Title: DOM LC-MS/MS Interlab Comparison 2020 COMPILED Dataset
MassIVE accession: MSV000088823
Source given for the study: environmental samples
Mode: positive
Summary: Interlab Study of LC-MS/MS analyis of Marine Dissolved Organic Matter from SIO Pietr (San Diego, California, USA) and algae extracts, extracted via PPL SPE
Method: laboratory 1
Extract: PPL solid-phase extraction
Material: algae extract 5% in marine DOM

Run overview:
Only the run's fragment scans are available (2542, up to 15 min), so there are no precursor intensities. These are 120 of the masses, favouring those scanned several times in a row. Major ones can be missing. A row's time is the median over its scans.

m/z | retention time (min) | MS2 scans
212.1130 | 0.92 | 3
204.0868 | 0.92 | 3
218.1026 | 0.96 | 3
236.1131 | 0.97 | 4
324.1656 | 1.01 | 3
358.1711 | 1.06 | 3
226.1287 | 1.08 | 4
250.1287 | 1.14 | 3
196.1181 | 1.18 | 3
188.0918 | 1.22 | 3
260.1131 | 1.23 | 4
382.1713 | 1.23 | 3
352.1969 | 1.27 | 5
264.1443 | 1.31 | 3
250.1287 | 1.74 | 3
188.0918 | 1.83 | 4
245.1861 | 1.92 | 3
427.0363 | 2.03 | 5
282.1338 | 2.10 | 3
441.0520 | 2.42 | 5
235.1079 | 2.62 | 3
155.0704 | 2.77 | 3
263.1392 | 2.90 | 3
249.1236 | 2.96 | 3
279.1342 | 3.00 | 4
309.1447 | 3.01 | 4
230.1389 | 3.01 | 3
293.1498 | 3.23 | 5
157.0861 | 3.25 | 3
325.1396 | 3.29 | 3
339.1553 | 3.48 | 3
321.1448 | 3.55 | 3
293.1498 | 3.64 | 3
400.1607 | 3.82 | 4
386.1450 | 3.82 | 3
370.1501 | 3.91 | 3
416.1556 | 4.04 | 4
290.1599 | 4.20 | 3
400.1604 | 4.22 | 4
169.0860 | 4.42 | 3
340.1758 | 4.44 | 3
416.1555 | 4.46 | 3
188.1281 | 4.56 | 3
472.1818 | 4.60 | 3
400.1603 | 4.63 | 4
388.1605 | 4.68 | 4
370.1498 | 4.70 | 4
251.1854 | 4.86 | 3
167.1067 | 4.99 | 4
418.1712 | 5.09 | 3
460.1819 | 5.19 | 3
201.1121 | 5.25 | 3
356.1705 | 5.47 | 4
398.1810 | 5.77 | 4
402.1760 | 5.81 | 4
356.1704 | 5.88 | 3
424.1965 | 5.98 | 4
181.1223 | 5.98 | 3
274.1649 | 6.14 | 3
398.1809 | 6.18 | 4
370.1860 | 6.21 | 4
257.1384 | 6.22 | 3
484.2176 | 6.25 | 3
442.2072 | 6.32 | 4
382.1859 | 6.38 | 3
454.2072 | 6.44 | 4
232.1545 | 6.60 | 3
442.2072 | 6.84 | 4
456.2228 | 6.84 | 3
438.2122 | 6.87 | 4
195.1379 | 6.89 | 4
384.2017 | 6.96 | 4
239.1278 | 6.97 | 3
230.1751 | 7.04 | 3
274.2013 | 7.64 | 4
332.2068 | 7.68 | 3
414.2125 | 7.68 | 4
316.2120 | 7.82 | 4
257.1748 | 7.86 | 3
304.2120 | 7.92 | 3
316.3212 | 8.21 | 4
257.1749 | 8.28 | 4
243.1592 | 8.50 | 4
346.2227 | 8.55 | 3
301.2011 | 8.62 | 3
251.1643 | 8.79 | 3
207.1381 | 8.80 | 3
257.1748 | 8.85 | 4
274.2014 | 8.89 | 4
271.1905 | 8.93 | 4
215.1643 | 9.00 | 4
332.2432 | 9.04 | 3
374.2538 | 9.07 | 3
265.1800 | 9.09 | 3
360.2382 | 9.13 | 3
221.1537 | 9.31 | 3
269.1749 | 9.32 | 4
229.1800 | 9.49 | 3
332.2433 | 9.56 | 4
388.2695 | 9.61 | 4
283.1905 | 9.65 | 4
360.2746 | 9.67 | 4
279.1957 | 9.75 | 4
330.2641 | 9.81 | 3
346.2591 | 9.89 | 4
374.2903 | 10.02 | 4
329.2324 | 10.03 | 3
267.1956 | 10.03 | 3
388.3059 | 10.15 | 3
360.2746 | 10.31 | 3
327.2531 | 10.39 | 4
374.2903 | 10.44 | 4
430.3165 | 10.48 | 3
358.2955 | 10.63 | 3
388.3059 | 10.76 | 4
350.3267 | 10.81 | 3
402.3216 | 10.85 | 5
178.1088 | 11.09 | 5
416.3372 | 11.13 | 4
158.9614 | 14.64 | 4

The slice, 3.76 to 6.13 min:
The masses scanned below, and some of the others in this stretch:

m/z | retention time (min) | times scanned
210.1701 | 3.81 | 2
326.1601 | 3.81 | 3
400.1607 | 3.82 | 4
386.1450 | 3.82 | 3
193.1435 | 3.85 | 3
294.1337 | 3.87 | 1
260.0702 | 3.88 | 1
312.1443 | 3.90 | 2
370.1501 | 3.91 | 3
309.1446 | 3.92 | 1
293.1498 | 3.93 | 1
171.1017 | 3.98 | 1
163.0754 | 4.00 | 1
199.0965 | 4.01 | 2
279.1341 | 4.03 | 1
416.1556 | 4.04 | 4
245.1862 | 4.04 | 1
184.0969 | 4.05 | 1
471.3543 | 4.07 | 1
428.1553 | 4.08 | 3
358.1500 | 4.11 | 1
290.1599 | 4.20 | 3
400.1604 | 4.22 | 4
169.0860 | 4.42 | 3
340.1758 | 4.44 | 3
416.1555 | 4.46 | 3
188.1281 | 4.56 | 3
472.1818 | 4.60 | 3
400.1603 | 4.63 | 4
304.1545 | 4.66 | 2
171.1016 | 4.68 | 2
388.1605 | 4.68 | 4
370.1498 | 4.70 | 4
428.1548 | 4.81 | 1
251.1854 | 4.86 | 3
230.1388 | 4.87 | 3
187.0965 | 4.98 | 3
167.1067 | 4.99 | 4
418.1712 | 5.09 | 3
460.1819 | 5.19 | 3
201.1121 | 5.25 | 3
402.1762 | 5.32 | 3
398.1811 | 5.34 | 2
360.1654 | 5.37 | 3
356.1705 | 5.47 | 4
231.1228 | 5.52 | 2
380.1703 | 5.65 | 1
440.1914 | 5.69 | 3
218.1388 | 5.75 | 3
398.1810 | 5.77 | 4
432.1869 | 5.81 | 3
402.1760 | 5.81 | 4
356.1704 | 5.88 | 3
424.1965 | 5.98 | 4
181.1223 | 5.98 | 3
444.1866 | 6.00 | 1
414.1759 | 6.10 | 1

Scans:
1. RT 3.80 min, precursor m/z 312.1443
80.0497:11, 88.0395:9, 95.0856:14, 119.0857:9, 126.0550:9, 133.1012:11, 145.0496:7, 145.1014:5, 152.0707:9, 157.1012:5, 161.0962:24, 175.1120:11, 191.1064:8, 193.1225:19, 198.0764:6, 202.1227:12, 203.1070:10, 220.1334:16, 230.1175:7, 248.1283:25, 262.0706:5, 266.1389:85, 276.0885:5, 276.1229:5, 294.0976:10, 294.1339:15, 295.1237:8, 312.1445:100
Putatively 3-Pyrrolidineacetic acid, 2-carboxy-4-[(1Z,3E,5R)-5-carboxy-1-methyl-1,3-hexadien-1-yl]-, (2S,3S,4S)- (C15H21NO6, [M+H]+): CC(=CC=CC(C)C(=O)O)C1CNC(C(=O)O)C1CC(=O)O. Class: Organic acids and derivatives > Carboxylic acids and derivatives.
Peak formulas, by exact mass: m/z 312.1445 C15H22NO6+ precursor | m/z 294.1339 C15H20NO5+ loss of H2O | m/z 276.1229 C15H18NO4+ loss of 2 H2O | m/z 266.1389 C14H20NO4+ loss of CH2O2 | m/z 248.1283 C14H18NO3+ loss of CH2O2 + H2O | m/z 230.1175 C14H16NO2+ | m/z 220.1334 C13H18NO2+ loss of C2H4O4 | m/z 203.1070 C13H15O2+ | m/z 202.1227 C13H16NO+ | m/z 198.0764 C9H12NO4+ | m/z 193.1225 C12H17O2+ | m/z 191.1064 C12H15O2+ | m/z 175.1120 C12H15O+ | m/z 161.0962 C11H13O+ | m/z 157.1012 C12H13+ | m/z 152.0707 C8H10NO2+ | m/z 145.1014 C11H13+ | m/z 133.1012 C10H13+ | m/z 126.0550 C6H8NO2+ | m/z 119.0857 C9H11+ | m/z 95.0856 C7H11+ | m/z 88.0395 C3H6NO2+ | m/z 80.0497 C5H6N+

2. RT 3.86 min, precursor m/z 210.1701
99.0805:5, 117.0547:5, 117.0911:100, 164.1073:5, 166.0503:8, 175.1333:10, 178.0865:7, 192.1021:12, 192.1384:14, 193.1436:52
Likely formula C9H20O4 ([M+NH4]+, ion C9H24NO4+). Class: Organooxygen compounds.
Peak formulas, by exact mass: m/z 193.1436 C9H21O4+ loss of NH3 | m/z 175.1333 C9H19O3+ loss of H2O + NH3 | m/z 117.0911 C6H13O2+ | m/z 99.0805 C6H11O+

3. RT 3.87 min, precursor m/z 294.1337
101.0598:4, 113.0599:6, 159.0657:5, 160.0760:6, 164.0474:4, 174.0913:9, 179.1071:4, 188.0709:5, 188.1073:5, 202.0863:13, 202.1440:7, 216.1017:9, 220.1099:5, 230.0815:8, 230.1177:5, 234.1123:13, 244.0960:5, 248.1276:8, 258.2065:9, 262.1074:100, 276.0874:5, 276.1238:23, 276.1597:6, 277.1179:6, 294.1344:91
Comes out with scan 1, and the two masses fit one molecule, C15H21NO6, as [M+H]+ there and [M+H-H2O]+ here. So this ion is probably C15H20NO5+.
Peak formulas, by exact mass: m/z 294.1344 C15H20NO5+ precursor | m/z 276.1238 C15H18NO4+ loss of H2O | m/z 262.1074 C14H16NO4+ loss of CH4O | m/z 248.1276 C14H18NO3+ loss of CH2O2 | m/z 234.1123 C13H16NO3+ loss of C2H4O2 | m/z 230.1177 C14H16NO2+ loss of CH2O2 + H2O | m/z 230.0815 C13H12NO3+ | m/z 216.1017 C13H14NO2+ loss of C2H6O3 | m/z 202.0863 C12H12NO2+ loss of C3H8O3 | m/z 188.1073 C12H14NO+ | m/z 188.0709 C11H10NO2+ | m/z 179.1071 C11H15O2+ | m/z 174.0913 C11H12NO+ | m/z 160.0760 C10H10NO+ | m/z 159.0657 C7H11O4+ | m/z 113.0599 C6H9O2+ | m/z 101.0598 C5H9O2+

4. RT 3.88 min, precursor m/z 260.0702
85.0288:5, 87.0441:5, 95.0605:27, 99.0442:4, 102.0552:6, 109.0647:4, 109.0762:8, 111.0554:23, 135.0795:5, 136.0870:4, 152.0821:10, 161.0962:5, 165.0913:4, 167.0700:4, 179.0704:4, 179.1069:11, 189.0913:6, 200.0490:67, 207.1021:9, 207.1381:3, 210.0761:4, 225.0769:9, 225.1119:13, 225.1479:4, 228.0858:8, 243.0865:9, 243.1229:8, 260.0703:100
Likely formula C9H13N3O4S ([M+H]+, ion C9H14N3O4S+). Class: Carboxylic acids and derivatives.
Peak formulas, by exact mass: m/z 260.0703 C9H14N3O4S+ precursor | m/z 200.0490 C7H10N3O2S+ loss of C2H4O2 | m/z 152.0821 C7H10N3O+ | m/z 136.0870 C7H10N3+ | m/z 111.0554 C5H7N2O+ | m/z 109.0762 C6H9N2+ | m/z 109.0647 C7H9O+ | m/z 102.0552 C4H8NO2+ | m/z 99.0442 C5H7O2+ | m/z 95.0605 C5H7N2+ | m/z 87.0441 C4H7O2+ | m/z 85.0288 C4H5O2+

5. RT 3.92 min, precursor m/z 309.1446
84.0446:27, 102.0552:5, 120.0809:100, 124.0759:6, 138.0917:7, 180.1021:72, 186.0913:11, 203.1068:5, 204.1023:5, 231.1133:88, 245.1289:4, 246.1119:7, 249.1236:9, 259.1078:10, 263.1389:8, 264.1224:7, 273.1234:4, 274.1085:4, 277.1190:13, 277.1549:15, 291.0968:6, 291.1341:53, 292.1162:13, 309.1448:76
The ion is C15H21N2O5+. Class: Carboxylic acids and derivatives.
Peak formulas, by exact mass: m/z 309.1448 C15H21N2O5+ precursor | m/z 291.1341 C15H19N2O4+ loss of H2O | m/z 277.1190 C14H17N2O4+ loss of CH4O | m/z 274.1085 C15H16NO4+ loss of H2O + NH3 | m/z 273.1234 C15H17N2O3+ loss of 2 H2O | m/z 264.1224 C14H18NO4+ loss of CH3NO | m/z 263.1389 C14H19N2O3+ loss of CH2O2 | m/z 259.1078 C14H15N2O3+ | m/z 249.1236 C13H17N2O3+ loss of C2H4O2 | m/z 246.1119 C14H16NO3+ loss of CH5NO2 | m/z 245.1289 C14H17N2O2+ loss of CH2O2 + H2O | m/z 231.1133 C13H15N2O2+ loss of C2H6O3 | m/z 204.1023 C12H14NO2+ | m/z 203.1068 C13H15O2+ | m/z 186.0913 C12H12NO+ | m/z 180.1021 C10H14NO2+ | m/z 138.0917 C8H12NO+ | m/z 124.0759 C7H10NO+ | m/z 120.0809 C8H10N+ | m/z 102.0552 C4H8NO2+ | m/z 84.0446 C4H6NO+

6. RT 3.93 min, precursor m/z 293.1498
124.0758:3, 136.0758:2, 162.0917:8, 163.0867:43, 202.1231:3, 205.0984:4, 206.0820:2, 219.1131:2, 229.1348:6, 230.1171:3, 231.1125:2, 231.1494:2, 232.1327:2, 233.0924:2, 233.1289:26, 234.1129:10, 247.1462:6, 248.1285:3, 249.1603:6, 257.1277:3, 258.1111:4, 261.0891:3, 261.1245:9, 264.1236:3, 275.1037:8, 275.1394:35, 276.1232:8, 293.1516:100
Likely formula C15H20N2O4 ([M+H]+, ion C15H21N2O4+).
Peak formulas, by exact mass: m/z 293.1516 C15H21N2O4+ precursor | m/z 276.1232 C15H18NO4+ loss of NH3 | m/z 275.1394 C15H19N2O3+ loss of H2O | m/z 264.1236 C14H18NO4+ loss of CH3N | m/z 261.1245 C14H17N2O3+ loss of CH4O | m/z 249.1603 C14H21N2O2+ loss of CO2 | m/z 248.1285 C14H18NO3+ loss of CH3NO | m/z 234.1129 C13H16NO3+ loss of C2H5NO | m/z 233.1289 C13H17N2O2+ loss of C2H4O2 | m/z 233.0924 C12H13N2O3+ loss of C3H8O | m/z 232.1327 C14H18NO2+ loss of CH3NO2 | m/z 231.1494 C14H19N2O+ loss of CH2O3 | m/z 231.1125 C13H15N2O2+ loss of C2H6O2 | m/z 230.1171 C14H16NO2+ loss of CH5NO2 | m/z 229.1348 C14H17N2O+ loss of CH2O2 + H2O | m/z 219.1131 C12H15N2O2+ loss of C3H6O2 | m/z 206.0820 C11H12NO3+ loss of C4H9NO | m/z 202.1231 C13H16NO+ loss of C2H5NO3 | m/z 163.0867 C9H11N2O+ | m/z 162.0917 C10H12NO+ | m/z 136.0758 C8H10NO+ | m/z 124.0758 C7H10NO+

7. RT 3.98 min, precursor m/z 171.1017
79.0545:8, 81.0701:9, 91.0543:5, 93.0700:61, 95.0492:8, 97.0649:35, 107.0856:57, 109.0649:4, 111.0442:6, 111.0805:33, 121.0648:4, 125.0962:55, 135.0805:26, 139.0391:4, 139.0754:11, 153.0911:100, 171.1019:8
The ion is C9H15O3+.
Peak formulas, by exact mass: m/z 171.1019 C9H15O3+ precursor | m/z 153.0911 C9H13O2+ loss of H2O | m/z 139.0754 C8H11O2+ loss of CH4O | m/z 135.0805 C9H11O+ loss of 2 H2O | m/z 125.0962 C8H13O+ loss of CH2O2 | m/z 121.0648 C8H9O+ | m/z 111.0805 C7H11O+ loss of C2H4O2 | m/z 111.0442 C6H7O2+ loss of C3H8O | m/z 109.0649 C7H9O+ loss of C2H6O2 | m/z 107.0856 C8H11+ loss of CH2O2 + H2O | m/z 97.0649 C6H9O+ loss of C3H6O2 | m/z 95.0492 C6H7O+ loss of C3H8O2 | m/z 93.0700 C7H9+ loss of C2H6O3 | m/z 91.0543 C7H7+ | m/z 81.0701 C6H9+ loss of C3H6O3 | m/z 79.0545 C6H7+ loss of C3H8O3

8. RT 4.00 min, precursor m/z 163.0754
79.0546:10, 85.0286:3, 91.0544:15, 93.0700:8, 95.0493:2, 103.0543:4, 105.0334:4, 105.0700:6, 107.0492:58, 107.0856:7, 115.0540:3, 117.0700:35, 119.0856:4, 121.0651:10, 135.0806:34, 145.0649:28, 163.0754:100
The ion is C10H11O2+.
Peak formulas, by exact mass: m/z 163.0754 C10H11O2+ precursor | m/z 145.0649 C10H9O+ loss of H2O | m/z 135.0806 C9H11O+ loss of CO | m/z 121.0651 C8H9O+ loss of C2H2O | m/z 119.0856 C9H11+ loss of CO2 | m/z 117.0700 C9H9+ loss of CH2O2 | m/z 115.0540 C9H7+ loss of CH4O2 | m/z 107.0856 C8H11+ loss of C2O2 | m/z 107.0492 C7H7O+ loss of C3H4O | m/z 105.0700 C8H9+ loss of C2H2O2 | m/z 105.0334 C7H5O+ loss of C3H6O | m/z 103.0543 C8H7+ loss of C2H4O2 | m/z 95.0493 C6H7O+ loss of C4H4O | m/z 93.0700 C7H9+ loss of C3H2O2 | m/z 91.0544 C7H7+ loss of C3H4O2 | m/z 85.0286 C4H5O2+ loss of C6H6 | m/z 79.0546 C6H7+ loss of C4H4O2

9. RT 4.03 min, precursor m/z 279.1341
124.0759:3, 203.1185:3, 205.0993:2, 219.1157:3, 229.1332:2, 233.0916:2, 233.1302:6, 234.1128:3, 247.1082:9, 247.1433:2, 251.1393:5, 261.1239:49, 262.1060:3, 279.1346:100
The ion is C14H19N2O4+.
Peak formulas, by exact mass: m/z 279.1346 C14H19N2O4+ precursor | m/z 261.1239 C14H17N2O3+ loss of H2O | m/z 251.1393 C13H19N2O3+ loss of CO | m/z 247.1082 C13H15N2O3+ loss of CH4O | m/z 234.1128 C13H16NO3+ loss of CH3NO | m/z 233.0916 C12H13N2O3+ loss of C2H6O | m/z 203.1185 C12H15N2O+ loss of C2H4O3 | m/z 124.0759 C7H10NO+

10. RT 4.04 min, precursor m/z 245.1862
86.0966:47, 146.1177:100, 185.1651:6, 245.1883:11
Likely formula C12H24N2O3 ([M+H]+, ion C12H25N2O3+). Class: Carboxylic acids and derivatives.
Peak formulas, by exact mass: m/z 245.1883 C12H25N2O3+ precursor | m/z 185.1651 C10H21N2O+ loss of C2H4O2 | m/z 146.1177 C7H16NO2+ loss of C5H9NO | m/z 86.0966 C5H12N+
Possible structures for C12H24N2O3 [M+H]+ (probability): 0.12 COC(=O)C(CC(C)C)NC(=O)C(N)C(C)C | 0.88 something else

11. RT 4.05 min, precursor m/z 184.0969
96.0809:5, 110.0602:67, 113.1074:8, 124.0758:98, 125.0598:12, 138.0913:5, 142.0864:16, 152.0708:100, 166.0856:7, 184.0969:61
The ion is C9H14NO3+.
Peak formulas, by exact mass: m/z 184.0969 C9H14NO3+ precursor | m/z 166.0856 C9H12NO2+ loss of H2O | m/z 152.0708 C8H10NO2+ loss of CH4O | m/z 142.0864 C7H12NO2+ loss of C2H2O | m/z 138.0913 C8H12NO+ loss of CH2O2 | m/z 125.0598 C7H9O2+ loss of C2H5NO | m/z 124.0758 C7H10NO+ loss of C2H4O2 | m/z 110.0602 C6H8NO+ loss of C3H6O2 | m/z 96.0809 C6H10N+ loss of C3H4O3

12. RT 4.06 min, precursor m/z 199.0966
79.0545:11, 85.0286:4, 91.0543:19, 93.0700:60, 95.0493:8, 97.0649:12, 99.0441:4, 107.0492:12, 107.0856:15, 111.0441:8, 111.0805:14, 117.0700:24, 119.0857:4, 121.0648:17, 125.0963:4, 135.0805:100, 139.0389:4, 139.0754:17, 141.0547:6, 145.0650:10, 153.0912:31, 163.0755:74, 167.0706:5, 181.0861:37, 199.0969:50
The ion is C10H15O4+.
Peak formulas, by exact mass: m/z 199.0969 C10H15O4+ precursor | m/z 181.0861 C10H13O3+ loss of H2O | m/z 167.0706 C9H11O3+ loss of CH4O | m/z 163.0755 C10H11O2+ loss of 2 H2O | m/z 153.0912 C9H13O2+ loss of CH2O2 | m/z 145.0650 C10H9O+ loss of 3 H2O | m/z 141.0547 C7H9O3+ loss of C3H6O | m/z 139.0754 C8H11O2+ loss of C2H4O2 | m/z 139.0389 C7H7O3+ loss of C3H8O | m/z 135.0805 C9H11O+ loss of CH2O2 + H2O | m/z 125.0963 C8H13O+ loss of C2H2O3 | m/z 121.0648 C8H9O+ loss of C2H6O3 | m/z 119.0857 C9H11+ loss of CH4O4 | m/z 117.0700 C9H9+ | m/z 111.0805 C7H11O+ loss of C3H4O3 | m/z 111.0441 C6H7O2+ loss of C4H8O2 | m/z 107.0856 C8H11+ loss of C2H4O4 | m/z 107.0492 C7H7O+ loss of C3H8O3 | m/z 99.0441 C5H7O2+ | m/z 97.0649 C6H9O+ | m/z 95.0493 C6H7O+ | m/z 93.0700 C7H9+ | m/z 91.0543 C7H7+ | m/z 85.0286 C4H5O2+ | m/z 79.0545 C6H7+

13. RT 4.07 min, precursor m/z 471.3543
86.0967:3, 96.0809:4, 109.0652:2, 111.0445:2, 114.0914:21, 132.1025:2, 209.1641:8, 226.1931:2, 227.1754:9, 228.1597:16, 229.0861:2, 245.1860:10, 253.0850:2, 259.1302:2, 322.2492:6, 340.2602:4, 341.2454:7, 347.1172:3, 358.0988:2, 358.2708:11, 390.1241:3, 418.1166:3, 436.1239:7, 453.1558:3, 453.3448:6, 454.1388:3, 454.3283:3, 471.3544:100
Likely NCCCCCC(=O)NCCCCCC(=O)NCCCCCC(=O)NCCCCCC(=O)O (C24H46N4O5, [M+H]+).
Peak formulas, by exact mass: m/z 471.3544 C24H47N4O5+ precursor | m/z 454.3283 C24H44N3O5+ loss of NH3 | m/z 453.3448 C24H45N4O4+ loss of H2O | m/z 358.2708 C18H36N3O4+ | m/z 340.2602 C18H34N3O3+ | m/z 322.2492 C18H32N3O2+ | m/z 245.1860 C12H25N2O3+ | m/z 229.0861 C14H13O3+ | m/z 228.1597 C12H22NO3+ | m/z 227.1754 C12H23N2O2+ | m/z 209.1641 C12H21N2O+ | m/z 132.1025 C6H14NO2+ | m/z 114.0914 C6H12NO+ | m/z 111.0445 C6H7O2+ | m/z 109.0652 C7H9O+ | m/z 96.0809 C6H10N+ | m/z 86.0967 C5H12N+
Possible structures for C24H46N4O5 [M+H]+ (probability): 0.74 NCCCCCC(=O)NCCCCCC(=O)NCCCCCC(=O)NCCCCCC(=O)O | 0.26 something else

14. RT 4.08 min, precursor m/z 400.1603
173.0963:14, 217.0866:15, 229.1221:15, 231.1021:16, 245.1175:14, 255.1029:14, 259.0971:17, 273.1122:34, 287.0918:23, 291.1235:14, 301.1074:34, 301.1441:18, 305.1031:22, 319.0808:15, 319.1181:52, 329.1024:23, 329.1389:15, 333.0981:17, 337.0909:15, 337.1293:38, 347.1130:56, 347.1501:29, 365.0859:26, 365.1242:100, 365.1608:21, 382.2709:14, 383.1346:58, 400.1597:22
The ion is C18H26NO9+.
Peak formulas, by exact mass: m/z 400.1597 C18H26NO9+ precursor | m/z 383.1346 C18H23O9+ loss of NH3 | m/z 365.1242 C18H21O8+ loss of H2O + NH3 | m/z 347.1130 C18H19O7+ loss of 2 H2O + NH3 | m/z 337.1293 C17H21O7+ loss of CH5NO2 | m/z 333.0981 C17H17O7+ | m/z 329.1024 C18H17O6+ | m/z 319.1181 C17H19O6+ | m/z 319.0808 C16H15O7+ | m/z 305.1031 C16H17O6+ | m/z 301.1074 C17H17O5+ | m/z 291.1235 C16H19O5+ | m/z 287.0918 C16H15O5+ | m/z 273.1122 C16H17O4+ | m/z 259.0971 C15H15O4+ | m/z 245.1175 C15H17O3+ | m/z 231.1021 C14H15O3+ | m/z 229.1221 C15H17O2+ | m/z 217.0866 C13H13O3+ | m/z 173.0963 C12H13O+

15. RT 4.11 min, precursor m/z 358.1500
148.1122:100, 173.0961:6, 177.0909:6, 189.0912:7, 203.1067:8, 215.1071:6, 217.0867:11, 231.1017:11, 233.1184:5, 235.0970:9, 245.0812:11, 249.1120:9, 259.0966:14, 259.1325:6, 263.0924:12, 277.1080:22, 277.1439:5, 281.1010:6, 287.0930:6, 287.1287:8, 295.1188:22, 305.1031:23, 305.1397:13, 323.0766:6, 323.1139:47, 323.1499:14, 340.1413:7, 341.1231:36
The ion is C16H24NO8+.
Peak formulas, by exact mass: m/z 341.1231 C16H21O8+ loss of NH3 | m/z 305.1031 C16H17O6+ loss of 2 H2O + NH3 | m/z 295.1188 C15H19O6+ loss of CH5NO2 | m/z 277.1080 C15H17O5+ | m/z 263.0924 C14H15O5+ | m/z 259.0966 C15H15O4+ | m/z 249.1120 C14H17O4+ | m/z 245.0812 C14H13O4+ | m/z 235.0970 C13H15O4+ | m/z 233.1184 C14H17O3+ | m/z 231.1017 C14H15O3+ | m/z 217.0867 C13H13O3+ | m/z 215.1071 C14H15O2+ | m/z 203.1067 C13H15O2+ | m/z 189.0912 C12H13O2+ | m/z 177.0909 C11H13O2+ | m/z 173.0961 C12H13O+

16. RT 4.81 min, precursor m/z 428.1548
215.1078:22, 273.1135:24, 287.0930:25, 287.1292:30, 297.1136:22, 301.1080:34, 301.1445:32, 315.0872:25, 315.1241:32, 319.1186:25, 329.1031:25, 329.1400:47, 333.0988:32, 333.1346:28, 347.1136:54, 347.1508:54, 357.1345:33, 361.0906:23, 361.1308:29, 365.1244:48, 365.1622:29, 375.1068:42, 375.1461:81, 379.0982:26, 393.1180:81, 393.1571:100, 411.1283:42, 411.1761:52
Likely formula C19H22O10 ([M+NH4]+, ion C19H26NO10+).

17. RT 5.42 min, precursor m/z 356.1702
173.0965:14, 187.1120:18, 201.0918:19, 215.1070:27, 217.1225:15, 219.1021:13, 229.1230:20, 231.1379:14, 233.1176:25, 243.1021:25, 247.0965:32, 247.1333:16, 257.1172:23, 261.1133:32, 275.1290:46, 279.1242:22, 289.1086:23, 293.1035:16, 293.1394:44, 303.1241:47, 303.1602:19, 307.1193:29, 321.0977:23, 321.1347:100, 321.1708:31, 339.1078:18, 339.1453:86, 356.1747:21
Likely formula C17H22O7 ([M+NH4]+, ion C17H26NO7+).

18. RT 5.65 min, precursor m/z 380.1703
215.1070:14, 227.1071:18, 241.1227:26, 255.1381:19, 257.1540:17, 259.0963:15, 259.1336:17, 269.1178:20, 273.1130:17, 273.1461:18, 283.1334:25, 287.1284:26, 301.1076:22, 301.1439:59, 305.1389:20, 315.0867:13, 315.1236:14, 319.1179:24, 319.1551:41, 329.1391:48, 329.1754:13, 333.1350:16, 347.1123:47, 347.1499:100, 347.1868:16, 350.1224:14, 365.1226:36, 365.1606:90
The ion is C19H26NO7+. Another ion of the same compound would help confirm this.
Peak formulas, by exact mass: m/z 319.1551 C18H23O5+ loss of CH3NO2 | m/z 319.1179 C17H19O6+ loss of C2H7NO | m/z 315.1236 C18H19O5+ | m/z 305.1389 C17H21O5+ loss of C2H5NO2 | m/z 301.1439 C18H21O4+ loss of CH5NO3 | m/z 301.1076 C17H17O5+ | m/z 287.1284 C17H19O4+ loss of C2H7NO3 | m/z 283.1334 C18H19O3+ | m/z 273.1130 C16H17O4+ | m/z 269.1178 C17H17O3+ | m/z 259.1336 C16H19O3+ | m/z 259.0963 C15H15O4+ | m/z 257.1540 C17H21O2+ | m/z 255.1381 C17H19O2+ | m/z 241.1227 C16H17O2+ | m/z 227.1071 C15H15O2+ | m/z 215.1070 C14H15O2+

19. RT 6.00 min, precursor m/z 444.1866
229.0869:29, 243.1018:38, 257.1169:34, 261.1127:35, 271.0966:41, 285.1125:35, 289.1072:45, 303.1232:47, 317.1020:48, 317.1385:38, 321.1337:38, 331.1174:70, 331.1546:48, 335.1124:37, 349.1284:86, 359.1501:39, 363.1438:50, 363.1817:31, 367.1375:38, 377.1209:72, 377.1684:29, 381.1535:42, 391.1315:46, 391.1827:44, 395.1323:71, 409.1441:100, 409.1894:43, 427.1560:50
The ion is C20H30NO10+.

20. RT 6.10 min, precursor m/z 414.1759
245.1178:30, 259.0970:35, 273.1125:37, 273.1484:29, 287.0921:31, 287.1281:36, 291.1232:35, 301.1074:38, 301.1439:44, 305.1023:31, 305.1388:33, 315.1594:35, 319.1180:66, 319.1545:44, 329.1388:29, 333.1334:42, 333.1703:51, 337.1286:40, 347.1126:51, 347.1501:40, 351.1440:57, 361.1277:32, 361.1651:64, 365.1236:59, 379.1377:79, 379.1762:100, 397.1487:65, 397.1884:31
Likely formula C19H24O9 ([M+NH4]+, ion C19H28NO9+).
Peak formulas, by exact mass: m/z 397.1487 C19H25O9+ loss of NH3 | m/z 365.1236 C18H21O8+ | m/z 361.1277 C19H21O7+ loss of 2 H2O + NH3 | m/z 351.1440 C18H23O7+ loss of CH5NO2 | m/z 347.1126 C18H19O7+ | m/z 337.1286 C17H21O7+ loss of C2H7NO2 | m/z 333.1334 C18H21O6+ | m/z 319.1545 C18H23O5+ loss of CH5NO4 | m/z 319.1180 C17H19O6+ | m/z 305.1388 C17H21O5+ | m/z 305.1023 C16H17O6+ | m/z 301.1439 C18H21O4+ | m/z 301.1074 C17H17O5+ | m/z 291.1232 C16H19O5+ | m/z 287.1281 C17H19O4+ | m/z 287.0921 C16H15O5+ | m/z 273.1484 C17H21O3+ | m/z 273.1125 C16H17O4+ | m/z 245.1178 C15H17O3+

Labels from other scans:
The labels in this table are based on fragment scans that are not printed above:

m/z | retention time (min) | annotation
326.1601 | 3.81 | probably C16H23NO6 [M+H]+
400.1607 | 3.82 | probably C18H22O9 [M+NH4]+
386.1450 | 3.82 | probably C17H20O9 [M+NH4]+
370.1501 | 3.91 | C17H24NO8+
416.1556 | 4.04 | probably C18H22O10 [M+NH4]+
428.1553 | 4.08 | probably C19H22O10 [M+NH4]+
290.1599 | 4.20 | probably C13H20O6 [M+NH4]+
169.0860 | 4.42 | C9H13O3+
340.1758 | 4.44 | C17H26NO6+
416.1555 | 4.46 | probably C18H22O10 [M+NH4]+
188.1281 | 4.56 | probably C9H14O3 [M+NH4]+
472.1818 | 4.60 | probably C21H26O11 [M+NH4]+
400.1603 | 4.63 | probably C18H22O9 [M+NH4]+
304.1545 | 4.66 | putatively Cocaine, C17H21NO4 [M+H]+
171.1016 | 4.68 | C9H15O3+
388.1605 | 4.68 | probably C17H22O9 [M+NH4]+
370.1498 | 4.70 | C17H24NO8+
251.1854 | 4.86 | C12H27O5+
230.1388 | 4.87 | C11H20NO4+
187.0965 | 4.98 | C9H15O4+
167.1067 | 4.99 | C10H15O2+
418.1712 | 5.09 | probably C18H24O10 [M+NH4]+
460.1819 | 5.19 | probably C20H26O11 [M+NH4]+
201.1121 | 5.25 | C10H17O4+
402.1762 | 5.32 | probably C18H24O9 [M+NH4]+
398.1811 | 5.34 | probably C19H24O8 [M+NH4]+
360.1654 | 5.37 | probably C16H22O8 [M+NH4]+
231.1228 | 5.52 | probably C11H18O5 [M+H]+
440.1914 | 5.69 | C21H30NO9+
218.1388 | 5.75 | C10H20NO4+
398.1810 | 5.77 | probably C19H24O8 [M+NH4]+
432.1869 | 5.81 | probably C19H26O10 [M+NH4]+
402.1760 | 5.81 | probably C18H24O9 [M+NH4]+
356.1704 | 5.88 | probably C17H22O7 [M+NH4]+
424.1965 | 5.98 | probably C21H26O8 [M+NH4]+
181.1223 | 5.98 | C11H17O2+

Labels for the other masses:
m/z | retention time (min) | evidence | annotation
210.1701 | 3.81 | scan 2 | probably C9H20O4 [M+NH4]+
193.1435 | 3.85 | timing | probably [M+H]+ of the molecule that gives 210.1701 (C9H20O4)
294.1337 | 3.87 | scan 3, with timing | probably [M+H-H2O]+ of the molecule that gives 312.1443 (C15H21NO6)
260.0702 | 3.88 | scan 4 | probably C9H13N3O4S [M+H]+
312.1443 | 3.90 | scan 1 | putatively 3-Pyrrolidineacetic acid, 2-carboxy-4-[(1Z,3E,5R)-5-carboxy-1-methyl-1,3-hexadien-1-yl]-, (2S,3S,4S)-, C15H21NO6 [M+H]+
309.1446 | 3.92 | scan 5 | C15H21N2O5+
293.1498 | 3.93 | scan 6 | probably C15H20N2O4 [M+H]+
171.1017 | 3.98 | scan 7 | C9H15O3+
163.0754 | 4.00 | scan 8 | C10H11O2+
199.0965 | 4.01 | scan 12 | C10H15O4+
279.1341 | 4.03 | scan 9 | C14H19N2O4+
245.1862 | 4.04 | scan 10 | probably C12H24N2O3 [M+H]+
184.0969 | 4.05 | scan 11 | C9H14NO3+
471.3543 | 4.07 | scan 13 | likely NCCCCCC(=O)NCCCCCC(=O)NCCCCCC(=O)NCCCCCC(=O)O, C24H46N4O5 [M+H]+, usually a lab contaminant
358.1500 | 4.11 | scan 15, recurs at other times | C16H24NO8+ (perhaps background, or a peak's tail)
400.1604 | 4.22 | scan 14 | C18H26NO9+
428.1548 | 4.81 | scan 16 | probably C19H22O10 [M+NH4]+
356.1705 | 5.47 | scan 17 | probably C17H22O7 [M+NH4]+
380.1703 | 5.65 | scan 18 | probably C19H26NO7+
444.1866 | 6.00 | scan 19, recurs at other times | probably C20H30NO10+ (perhaps background, or a peak's tail)
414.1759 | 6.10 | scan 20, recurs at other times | probably C19H24O9 [M+NH4]+ (perhaps background, or a peak's tail)

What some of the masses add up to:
- At 3.81 min, 2 masses probably come from one molecule, C9H20O4: 210.1701 [M+NH4]+ and 193.1435 [M+H]+.
- At 3.90 min, 2 masses probably come from one molecule, putatively 3-Pyrrolidineacetic acid, 2-carboxy-4-[(1Z,3E,5R)-5-carboxy-1-methyl-1,3-hexadien-1-yl]-, (2S,3S,4S)- (C15H21NO6): 312.1443 [M+H]+ and 294.1337 [M+H-H2O]+.